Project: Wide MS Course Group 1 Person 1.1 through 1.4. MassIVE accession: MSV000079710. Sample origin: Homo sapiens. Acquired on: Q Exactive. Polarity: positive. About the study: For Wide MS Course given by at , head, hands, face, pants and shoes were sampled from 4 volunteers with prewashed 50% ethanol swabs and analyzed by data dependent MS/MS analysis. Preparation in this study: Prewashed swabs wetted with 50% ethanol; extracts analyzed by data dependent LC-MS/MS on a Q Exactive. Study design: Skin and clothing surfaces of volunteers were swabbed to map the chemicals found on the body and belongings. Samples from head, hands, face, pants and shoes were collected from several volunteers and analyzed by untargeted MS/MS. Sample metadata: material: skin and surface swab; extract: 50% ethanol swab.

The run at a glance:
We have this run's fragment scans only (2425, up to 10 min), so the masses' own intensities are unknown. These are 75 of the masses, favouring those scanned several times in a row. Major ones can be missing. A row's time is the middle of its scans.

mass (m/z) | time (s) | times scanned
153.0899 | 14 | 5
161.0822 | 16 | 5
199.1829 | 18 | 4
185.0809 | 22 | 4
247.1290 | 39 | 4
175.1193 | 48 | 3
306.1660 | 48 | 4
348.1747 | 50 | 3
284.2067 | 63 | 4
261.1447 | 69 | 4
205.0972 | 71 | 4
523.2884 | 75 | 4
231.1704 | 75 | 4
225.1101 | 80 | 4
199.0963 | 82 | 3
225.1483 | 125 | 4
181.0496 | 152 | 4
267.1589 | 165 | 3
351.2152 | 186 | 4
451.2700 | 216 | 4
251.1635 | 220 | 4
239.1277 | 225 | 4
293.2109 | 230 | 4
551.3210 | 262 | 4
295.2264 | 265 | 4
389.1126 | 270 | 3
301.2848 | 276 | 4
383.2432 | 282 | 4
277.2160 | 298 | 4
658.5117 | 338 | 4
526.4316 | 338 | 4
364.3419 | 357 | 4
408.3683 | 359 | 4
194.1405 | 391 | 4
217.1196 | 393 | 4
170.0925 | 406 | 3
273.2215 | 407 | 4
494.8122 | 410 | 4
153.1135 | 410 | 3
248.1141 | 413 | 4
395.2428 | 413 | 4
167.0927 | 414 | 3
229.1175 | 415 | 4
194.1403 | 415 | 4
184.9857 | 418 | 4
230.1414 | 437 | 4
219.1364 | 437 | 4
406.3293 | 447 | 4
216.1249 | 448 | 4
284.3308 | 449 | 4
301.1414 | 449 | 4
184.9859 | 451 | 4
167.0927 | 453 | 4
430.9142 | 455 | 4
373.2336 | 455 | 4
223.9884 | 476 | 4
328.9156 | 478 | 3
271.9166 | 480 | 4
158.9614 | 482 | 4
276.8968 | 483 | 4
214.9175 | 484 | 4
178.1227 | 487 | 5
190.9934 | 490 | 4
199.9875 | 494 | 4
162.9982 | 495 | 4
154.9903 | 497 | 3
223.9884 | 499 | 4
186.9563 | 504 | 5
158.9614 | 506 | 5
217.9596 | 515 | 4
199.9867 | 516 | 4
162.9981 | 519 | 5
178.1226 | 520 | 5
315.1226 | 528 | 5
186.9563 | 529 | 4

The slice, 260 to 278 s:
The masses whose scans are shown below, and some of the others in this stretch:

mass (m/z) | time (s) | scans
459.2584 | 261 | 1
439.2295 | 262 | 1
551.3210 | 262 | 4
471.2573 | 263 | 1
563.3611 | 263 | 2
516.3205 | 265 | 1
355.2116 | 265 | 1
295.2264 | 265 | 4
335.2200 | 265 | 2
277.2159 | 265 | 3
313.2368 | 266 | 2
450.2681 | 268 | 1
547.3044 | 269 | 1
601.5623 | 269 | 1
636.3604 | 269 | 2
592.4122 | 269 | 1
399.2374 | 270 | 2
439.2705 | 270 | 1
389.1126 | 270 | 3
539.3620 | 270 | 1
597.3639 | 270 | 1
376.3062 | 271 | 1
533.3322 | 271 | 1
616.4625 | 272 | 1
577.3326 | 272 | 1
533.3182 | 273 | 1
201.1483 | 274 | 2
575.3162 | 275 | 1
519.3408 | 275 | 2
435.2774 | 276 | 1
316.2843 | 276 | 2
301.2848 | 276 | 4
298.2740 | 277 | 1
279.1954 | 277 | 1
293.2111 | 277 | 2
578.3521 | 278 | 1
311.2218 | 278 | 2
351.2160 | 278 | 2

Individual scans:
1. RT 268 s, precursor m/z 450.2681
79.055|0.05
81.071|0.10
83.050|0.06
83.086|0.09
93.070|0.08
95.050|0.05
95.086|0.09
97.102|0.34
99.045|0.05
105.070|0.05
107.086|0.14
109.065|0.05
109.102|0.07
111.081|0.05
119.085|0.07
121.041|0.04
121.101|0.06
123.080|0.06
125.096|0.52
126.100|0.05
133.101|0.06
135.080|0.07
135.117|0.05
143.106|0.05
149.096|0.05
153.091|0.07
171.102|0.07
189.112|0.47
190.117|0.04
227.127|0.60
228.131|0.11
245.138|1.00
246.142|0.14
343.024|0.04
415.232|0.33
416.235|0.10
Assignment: Ion formula probably C21H40NO9+.
Peak assignments: 415.232 C21H35O8+ (loss of H2O + NH3) | 245.138 C12H21O5+ | 227.127 C12H19O4+ | 189.112 C9H17O4+ | 171.102 C9H15O3+ | 153.091 C9H13O2+ | 149.096 C10H13O+ | 143.106 C8H15O2+ | 135.117 C10H15+ | 135.080 C9H11O+ | 133.101 C10H13+ | 125.096 C8H13O+ | 121.101 C9H13+ | 119.085 C9H11+ | 111.081 C7H11O+ | 109.102 C8H13+ | 109.065 C7H9O+ | 107.086 C8H11+ | 105.070 C8H9+ | 99.045 C5H7O2+ | 97.102 C7H13+ | 95.086 C7H11+ | 95.050 C6H7O+ | 93.070 C7H9+ | 83.086 C6H11+ | 83.050 C5H7O+ | 81.071 C6H9+ | 79.055 C6H7+

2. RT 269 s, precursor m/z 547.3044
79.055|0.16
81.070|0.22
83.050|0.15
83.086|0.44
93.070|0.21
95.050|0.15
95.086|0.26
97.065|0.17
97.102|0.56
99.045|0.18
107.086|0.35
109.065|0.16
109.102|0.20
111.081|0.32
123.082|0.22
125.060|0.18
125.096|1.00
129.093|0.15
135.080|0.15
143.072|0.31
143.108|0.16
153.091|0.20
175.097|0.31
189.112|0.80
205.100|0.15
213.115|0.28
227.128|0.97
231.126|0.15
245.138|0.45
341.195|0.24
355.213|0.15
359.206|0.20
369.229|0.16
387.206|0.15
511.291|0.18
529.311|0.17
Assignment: Low-mass fragments fit 135.080 C9H11O+, 125.096 C8H13O+, 125.060 C7H9O2+, 111.081 C7H11O+, 109.102 C8H13+, 109.065 C7H9O+, 107.086 C8H11+, 99.045 C5H7O2+, 97.102 C7H13+, 97.065 C6H9O+, 95.086 C7H11+, 95.050 C6H7O+, 93.070 C7H9+, 83.086 C6H11+, 83.050 C5H7O+, 81.070 C6H9+, 79.055 C6H7+. Tentative formulas, best first: C26H47N2O8S+, score 0.27.

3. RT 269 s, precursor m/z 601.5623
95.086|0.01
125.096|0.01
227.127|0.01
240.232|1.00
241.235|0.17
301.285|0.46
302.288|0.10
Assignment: Ion formula probably C34H73N4O4+. Confidence 0.87.
Peak assignments: 301.285 C17H37N2O2+ | 240.232 C15H30NO+

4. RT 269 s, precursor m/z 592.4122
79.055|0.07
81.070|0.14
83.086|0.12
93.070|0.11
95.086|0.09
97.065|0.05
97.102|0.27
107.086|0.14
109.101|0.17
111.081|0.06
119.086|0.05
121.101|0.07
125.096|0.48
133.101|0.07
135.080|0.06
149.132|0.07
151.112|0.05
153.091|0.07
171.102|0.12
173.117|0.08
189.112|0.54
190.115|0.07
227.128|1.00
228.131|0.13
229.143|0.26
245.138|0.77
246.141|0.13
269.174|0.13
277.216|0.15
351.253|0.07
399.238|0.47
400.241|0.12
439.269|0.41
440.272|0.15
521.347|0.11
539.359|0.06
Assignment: Low-mass fragments fit 173.117 C9H17O3+, 171.102 C9H15O3+, 151.112 C10H15O+, 149.132 C11H17+, 135.080 C9H11O+, 133.101 C10H13+, 125.096 C8H13O+, 121.101 C9H13+, 119.086 C9H11+, 111.081 C7H11O+, 109.101 C8H13+, 107.086 C8H11+, 97.102 C7H13+, 97.065 C6H9O+, 95.086 C7H11+, 93.070 C7H9+, 83.086 C6H11+, 81.070 C6H9+, 79.055 C6H7+.

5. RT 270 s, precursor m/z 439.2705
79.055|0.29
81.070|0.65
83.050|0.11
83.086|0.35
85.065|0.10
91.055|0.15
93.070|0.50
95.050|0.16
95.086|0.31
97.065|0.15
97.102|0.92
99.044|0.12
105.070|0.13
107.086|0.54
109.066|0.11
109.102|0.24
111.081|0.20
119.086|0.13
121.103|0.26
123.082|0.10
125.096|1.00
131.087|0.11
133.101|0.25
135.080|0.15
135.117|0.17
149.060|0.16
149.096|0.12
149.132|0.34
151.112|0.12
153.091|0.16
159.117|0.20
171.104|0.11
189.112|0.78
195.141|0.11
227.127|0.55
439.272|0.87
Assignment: Ion formula probably C24H39O7+. Confidence 0.74.
Peak assignments: 439.272 precursor | 227.127 C12H19O4+ | 189.112 C9H17O4+ | 159.117 C12H15+ | 153.091 C9H13O2+ | 151.112 C10H15O+ | 149.132 C11H17+ | 149.096 C10H13O+ | 149.060 C9H9O2+ | 135.117 C10H15+ | 135.080 C9H11O+ | 133.101 C10H13+ | 125.096 C8H13O+ | 119.086 C9H11+ | 111.081 C7H11O+ | 109.102 C8H13+ | 107.086 C8H11+ | 105.070 C8H9+ | 99.044 C5H7O2+ | 97.102 C7H13+ | 97.065 C6H9O+ | 95.086 C7H11+ | 95.050 C6H7O+ | 93.070 C7H9+ | 91.055 C7H7+ | 85.065 C5H9O+ | 83.086 C6H11+ | 83.050 C5H7O+ | 81.070 C6H9+ | 79.055 C6H7+

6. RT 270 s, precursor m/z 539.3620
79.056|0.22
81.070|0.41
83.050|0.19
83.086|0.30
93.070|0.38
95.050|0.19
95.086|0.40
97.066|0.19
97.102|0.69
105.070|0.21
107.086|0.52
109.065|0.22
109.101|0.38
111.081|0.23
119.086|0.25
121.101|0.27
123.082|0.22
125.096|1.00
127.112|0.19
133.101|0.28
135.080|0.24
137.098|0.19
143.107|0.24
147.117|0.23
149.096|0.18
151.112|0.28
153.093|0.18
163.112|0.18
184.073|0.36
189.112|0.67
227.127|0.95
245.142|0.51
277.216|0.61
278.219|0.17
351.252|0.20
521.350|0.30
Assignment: Losses from the precursor: H2O to 521.350. Tentative formulas, best first: C27H57O6P2+, score 0.76. The first would be C27H56O6P2 as [M+H]+. Assuming C27H57O6P2+: peaks explained: 521.350 C27H55O5P2+, 277.216 C18H29O2+, 245.142 C9H27O3P2+, 163.112 C11H15O+, 151.112 C10H15O+, 149.096 C10H13O+, 147.117 C11H15+, 143.107 C8H15O2+, 135.080 C9H11O+, 133.101 C10H13+, 127.112 C8H15O+, 125.096 C8H13O+, 121.101 C9H13+, 119.086 C9H11+, 111.081 C7H11O+, 109.101 C8H13+, 109.065 C7H9O+, 107.086 C8H11+, 105.070 C8H9+, 97.102 C7H13+, 95.086 C7H11+, 95.050 C6H7O+, 93.070 C7H9+, 83.086 C6H11+, 83.050 C5H7O+, 81.070 C6H9+.

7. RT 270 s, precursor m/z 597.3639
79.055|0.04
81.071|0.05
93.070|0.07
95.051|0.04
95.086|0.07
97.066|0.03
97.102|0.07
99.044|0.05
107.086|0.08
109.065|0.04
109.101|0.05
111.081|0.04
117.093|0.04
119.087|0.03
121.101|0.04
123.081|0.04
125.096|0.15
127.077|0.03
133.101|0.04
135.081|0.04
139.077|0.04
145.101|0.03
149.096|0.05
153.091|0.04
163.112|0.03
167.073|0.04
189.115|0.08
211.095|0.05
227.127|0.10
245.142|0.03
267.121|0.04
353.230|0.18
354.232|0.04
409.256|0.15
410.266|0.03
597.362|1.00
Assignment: Low-mass fragments fit 163.112 C11H15O+, 149.096 C10H13O+, 145.101 C11H13+, 135.081 C9H11O+, 133.101 C10H13+, 125.096 C8H13O+, 121.101 C9H13+, 111.081 C7H11O+, 109.101 C8H13+, 109.065 C7H9O+, 107.086 C8H11+, 99.044 C5H7O2+, 97.102 C7H13+, 95.086 C7H11+, 93.070 C7H9+, 81.071 C6H9+, 79.055 C6H7+.

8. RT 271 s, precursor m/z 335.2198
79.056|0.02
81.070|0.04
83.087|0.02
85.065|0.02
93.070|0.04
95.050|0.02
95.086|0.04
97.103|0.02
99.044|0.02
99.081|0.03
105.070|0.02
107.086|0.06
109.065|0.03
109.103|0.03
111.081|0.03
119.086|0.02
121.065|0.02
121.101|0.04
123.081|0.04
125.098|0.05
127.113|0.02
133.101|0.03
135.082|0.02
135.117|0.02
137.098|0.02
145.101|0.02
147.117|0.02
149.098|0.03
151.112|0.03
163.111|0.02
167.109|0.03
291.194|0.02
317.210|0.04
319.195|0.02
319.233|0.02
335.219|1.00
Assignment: Losses from the precursor: H2O to 317.210. Low-mass fragments fit 145.101 C11H13+, 135.117 C10H15+, 133.101 C10H13+, 121.101 C9H13+, 121.065 C8H9O+, 119.086 C9H11+, 111.081 C7H11O+, 109.065 C7H9O+, 107.086 C8H11+, 105.070 C8H9+, 99.081 C6H11O+, 99.044 C5H7O2+, 95.086 C7H11+, 95.050 C6H7O+, 93.070 C7H9+, 85.065 C5H9O+, 81.070 C6H9+.

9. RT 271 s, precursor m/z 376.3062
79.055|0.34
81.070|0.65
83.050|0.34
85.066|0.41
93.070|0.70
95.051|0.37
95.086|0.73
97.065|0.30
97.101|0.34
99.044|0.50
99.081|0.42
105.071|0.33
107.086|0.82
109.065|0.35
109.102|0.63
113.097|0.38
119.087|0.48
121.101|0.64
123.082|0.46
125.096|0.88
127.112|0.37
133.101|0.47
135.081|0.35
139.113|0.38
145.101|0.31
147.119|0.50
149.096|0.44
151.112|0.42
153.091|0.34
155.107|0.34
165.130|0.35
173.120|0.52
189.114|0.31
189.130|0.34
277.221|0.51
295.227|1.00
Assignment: Ion formula probably C20H42NO5+. Confidence 0.88.
Peak assignments: 295.227 C18H31O3+ | 173.120 C12H15N+• | 155.107 C9H15O2+ | 153.091 C9H13O2+ | 151.112 C10H15O+ | 149.096 C10H13O+ | 145.101 C11H13+ | 135.081 C9H11O+ | 133.101 C10H13+ | 127.112 C8H15O+ | 125.096 C8H13O+ | 121.101 C9H13+ | 113.097 C7H13O+ | 109.102 C8H13+ | 109.065 C7H9O+ | 107.086 C8H11+ | 99.081 C6H11O+ | 99.044 C5H7O2+ | 97.101 C7H13+ | 97.065 C6H9O+ | 95.086 C7H11+ | 93.070 C7H9+ | 83.050 C5H7O+ | 81.070 C6H9+ | 79.055 C6H7+

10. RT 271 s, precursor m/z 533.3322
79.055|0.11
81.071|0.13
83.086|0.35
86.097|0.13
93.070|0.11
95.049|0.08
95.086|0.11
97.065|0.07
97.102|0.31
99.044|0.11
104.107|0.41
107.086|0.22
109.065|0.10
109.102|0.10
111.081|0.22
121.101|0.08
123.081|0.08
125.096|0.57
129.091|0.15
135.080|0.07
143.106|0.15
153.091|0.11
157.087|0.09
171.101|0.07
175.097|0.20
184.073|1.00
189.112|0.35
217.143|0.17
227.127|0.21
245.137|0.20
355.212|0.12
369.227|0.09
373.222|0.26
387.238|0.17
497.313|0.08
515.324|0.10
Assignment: Low-mass fragments fit 135.080 C9H11O+, 129.091 C7H13O2+, 125.096 C8H13O+, 121.101 C9H13+, 111.081 C7H11O+, 109.102 C8H13+, 109.065 C7H9O+, 107.086 C8H11+, 104.107 C5H14NO+, 99.044 C5H7O2+, 97.102 C7H13+, 97.065 C6H9O+, 95.086 C7H11+, 95.049 C6H7O+, 93.070 C7H9+, 86.097 C5H12N+, 83.086 C6H11+, 81.071 C6H9+, 79.055 C6H7+. Commonly read as 104.107 (choline), though other structures fit.

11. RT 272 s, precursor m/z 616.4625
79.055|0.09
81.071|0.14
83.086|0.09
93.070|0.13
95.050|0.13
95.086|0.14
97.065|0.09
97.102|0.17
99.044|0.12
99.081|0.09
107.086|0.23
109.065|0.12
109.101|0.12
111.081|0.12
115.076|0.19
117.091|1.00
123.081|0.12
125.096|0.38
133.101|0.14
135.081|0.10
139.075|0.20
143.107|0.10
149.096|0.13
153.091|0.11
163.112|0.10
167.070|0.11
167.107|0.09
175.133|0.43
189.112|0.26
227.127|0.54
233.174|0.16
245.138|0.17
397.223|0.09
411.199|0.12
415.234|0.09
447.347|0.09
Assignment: Low-mass fragments fit 163.112 C11H15O+, 149.096 C10H13O+, 143.107 C8H15O2+, 135.081 C9H11O+, 133.101 C10H13+, 125.096 C8H13O+, 117.091 C6H13O2+, 115.076 C6H11O2+, 111.081 C7H11O+, 109.101 C8H13+, 109.065 C7H9O+, 107.086 C8H11+, 99.081 C6H11O+, 99.044 C5H7O2+, 97.102 C7H13+, 97.065 C6H9O+, 95.086 C7H11+, 95.050 C6H7O+, 93.070 C7H9+, 83.086 C6H11+, 81.071 C6H9+, 79.055 C6H7+. Tentative formulas, best first: C34H66NO6S+, score 0.13.

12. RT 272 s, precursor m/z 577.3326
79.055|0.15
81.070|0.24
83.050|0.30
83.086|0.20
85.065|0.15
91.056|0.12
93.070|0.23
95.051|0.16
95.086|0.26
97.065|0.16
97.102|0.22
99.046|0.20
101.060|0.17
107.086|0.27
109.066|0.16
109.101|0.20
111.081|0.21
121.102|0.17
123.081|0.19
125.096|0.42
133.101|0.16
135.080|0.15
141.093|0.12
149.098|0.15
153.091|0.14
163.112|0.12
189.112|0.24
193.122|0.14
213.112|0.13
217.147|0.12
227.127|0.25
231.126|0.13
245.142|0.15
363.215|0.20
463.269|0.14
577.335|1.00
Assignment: Low-mass fragments fit 163.112 C11H15O+, 153.091 C9H13O2+, 135.080 C9H11O+, 133.101 C10H13+, 125.096 C8H13O+, 121.102 C9H13+, 111.081 C7H11O+, 109.101 C8H13+, 107.086 C8H11+, 101.060 C5H9O2+, 97.102 C7H13+, 97.065 C6H9O+, 95.086 C7H11+, 93.070 C7H9+, 85.065 C5H9O+, 83.086 C6H11+, 83.050 C5H7O+, 81.070 C6H9+, 79.055 C6H7+.

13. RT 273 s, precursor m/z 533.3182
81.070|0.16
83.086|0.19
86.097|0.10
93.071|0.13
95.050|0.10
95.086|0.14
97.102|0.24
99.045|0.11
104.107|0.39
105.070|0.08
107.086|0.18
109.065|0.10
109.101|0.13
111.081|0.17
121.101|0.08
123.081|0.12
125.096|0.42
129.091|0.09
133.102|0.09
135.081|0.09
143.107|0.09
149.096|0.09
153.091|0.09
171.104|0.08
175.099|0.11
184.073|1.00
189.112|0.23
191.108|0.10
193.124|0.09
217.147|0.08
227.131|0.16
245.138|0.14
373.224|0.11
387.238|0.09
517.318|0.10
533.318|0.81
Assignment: Low-mass fragments fit 149.096 C10H13O+, 143.107 C8H15O2+, 135.081 C9H11O+, 133.102 C10H13+, 129.091 C7H13O2+, 125.096 C8H13O+, 121.101 C9H13+, 111.081 C7H11O+, 109.101 C8H13+, 109.065 C7H9O+, 107.086 C8H11+, 105.070 C8H9+, 104.107 C5H14NO+, 99.045 C5H7O2+, 97.102 C7H13+, 95.086 C7H11+, 95.050 C6H7O+, 86.097 C5H12N+, 83.086 C6H11+, 81.070 C6H9+. Commonly read as 104.107 (choline), though other structures fit.

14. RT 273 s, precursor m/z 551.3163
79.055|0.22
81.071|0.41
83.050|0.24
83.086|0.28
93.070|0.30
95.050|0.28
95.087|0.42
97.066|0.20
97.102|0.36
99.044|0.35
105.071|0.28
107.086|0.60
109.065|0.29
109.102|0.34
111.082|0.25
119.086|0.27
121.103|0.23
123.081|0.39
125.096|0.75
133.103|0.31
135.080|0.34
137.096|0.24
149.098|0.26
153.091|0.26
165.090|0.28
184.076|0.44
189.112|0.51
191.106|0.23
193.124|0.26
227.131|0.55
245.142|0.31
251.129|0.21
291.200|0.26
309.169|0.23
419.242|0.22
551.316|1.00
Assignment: Low-mass fragments fit 137.096 C9H13O+, 135.080 C9H11O+, 125.096 C8H13O+, 119.086 C9H11+, 109.102 C8H13+, 109.065 C7H9O+, 107.086 C8H11+, 99.044 C5H7O2+, 97.102 C7H13+, 95.050 C6H7O+, 93.070 C7H9+, 83.086 C6H11+, 83.050 C5H7O+, 81.071 C6H9+, 79.055 C6H7+. Tentative formulas, best first: C25H47N2O11+, score 0.20.

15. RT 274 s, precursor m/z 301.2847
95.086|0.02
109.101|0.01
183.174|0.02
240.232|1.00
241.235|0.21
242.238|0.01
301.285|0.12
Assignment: Likely lauramidopropyl dimethylamine oxide, CCCCCCCCCCCC(=O)NCCC[N+](C)(C)[O-] or a close isomer (C17H36N2O2, [M+H]+). Confidence 0.76. Class: Fatty Acyls.
Peak assignments: 301.285 precursor | 240.232 C15H30NO+ (loss of C2H7NO)

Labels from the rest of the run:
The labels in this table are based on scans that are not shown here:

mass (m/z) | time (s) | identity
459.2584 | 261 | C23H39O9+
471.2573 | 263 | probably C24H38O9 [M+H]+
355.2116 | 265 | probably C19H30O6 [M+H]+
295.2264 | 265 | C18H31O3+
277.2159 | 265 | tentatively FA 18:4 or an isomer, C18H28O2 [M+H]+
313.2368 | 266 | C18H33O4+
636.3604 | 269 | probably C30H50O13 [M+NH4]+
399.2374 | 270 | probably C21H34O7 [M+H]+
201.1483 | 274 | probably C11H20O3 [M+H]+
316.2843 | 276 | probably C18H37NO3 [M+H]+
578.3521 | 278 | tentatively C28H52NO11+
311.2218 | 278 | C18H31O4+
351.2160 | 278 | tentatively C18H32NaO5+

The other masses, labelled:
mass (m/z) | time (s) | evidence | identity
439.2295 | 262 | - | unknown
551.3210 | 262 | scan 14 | unknown
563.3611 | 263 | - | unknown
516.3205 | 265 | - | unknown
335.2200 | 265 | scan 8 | unknown
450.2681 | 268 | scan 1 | tentatively C21H40NO9+
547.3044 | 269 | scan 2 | unknown
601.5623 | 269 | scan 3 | tentatively C34H73N4O4+
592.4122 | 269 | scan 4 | unknown
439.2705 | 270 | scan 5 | tentatively C24H39O7+
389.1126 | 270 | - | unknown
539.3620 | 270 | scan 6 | unknown
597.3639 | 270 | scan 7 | unknown
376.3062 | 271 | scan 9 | tentatively C20H42NO5+
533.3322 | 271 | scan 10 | unknown
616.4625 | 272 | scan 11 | unknown
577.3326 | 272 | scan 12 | unknown
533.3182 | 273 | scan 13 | unknown
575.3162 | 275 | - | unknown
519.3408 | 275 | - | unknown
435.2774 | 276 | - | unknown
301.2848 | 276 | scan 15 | likely lauramidopropyl dimethylamine oxide or an isomer, C17H36N2O2 [M+H]+, usually a lab contaminant
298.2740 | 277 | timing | probably [M+H-H2O]+ of the molecule that gives 316.2843 (C18H37NO3)
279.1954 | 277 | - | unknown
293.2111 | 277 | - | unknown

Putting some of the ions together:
- At 276 s, 2 masses probably come from one molecule, C18H37NO3: 316.2843 [M+H]+ and 298.2740 [M+H-H2O]+.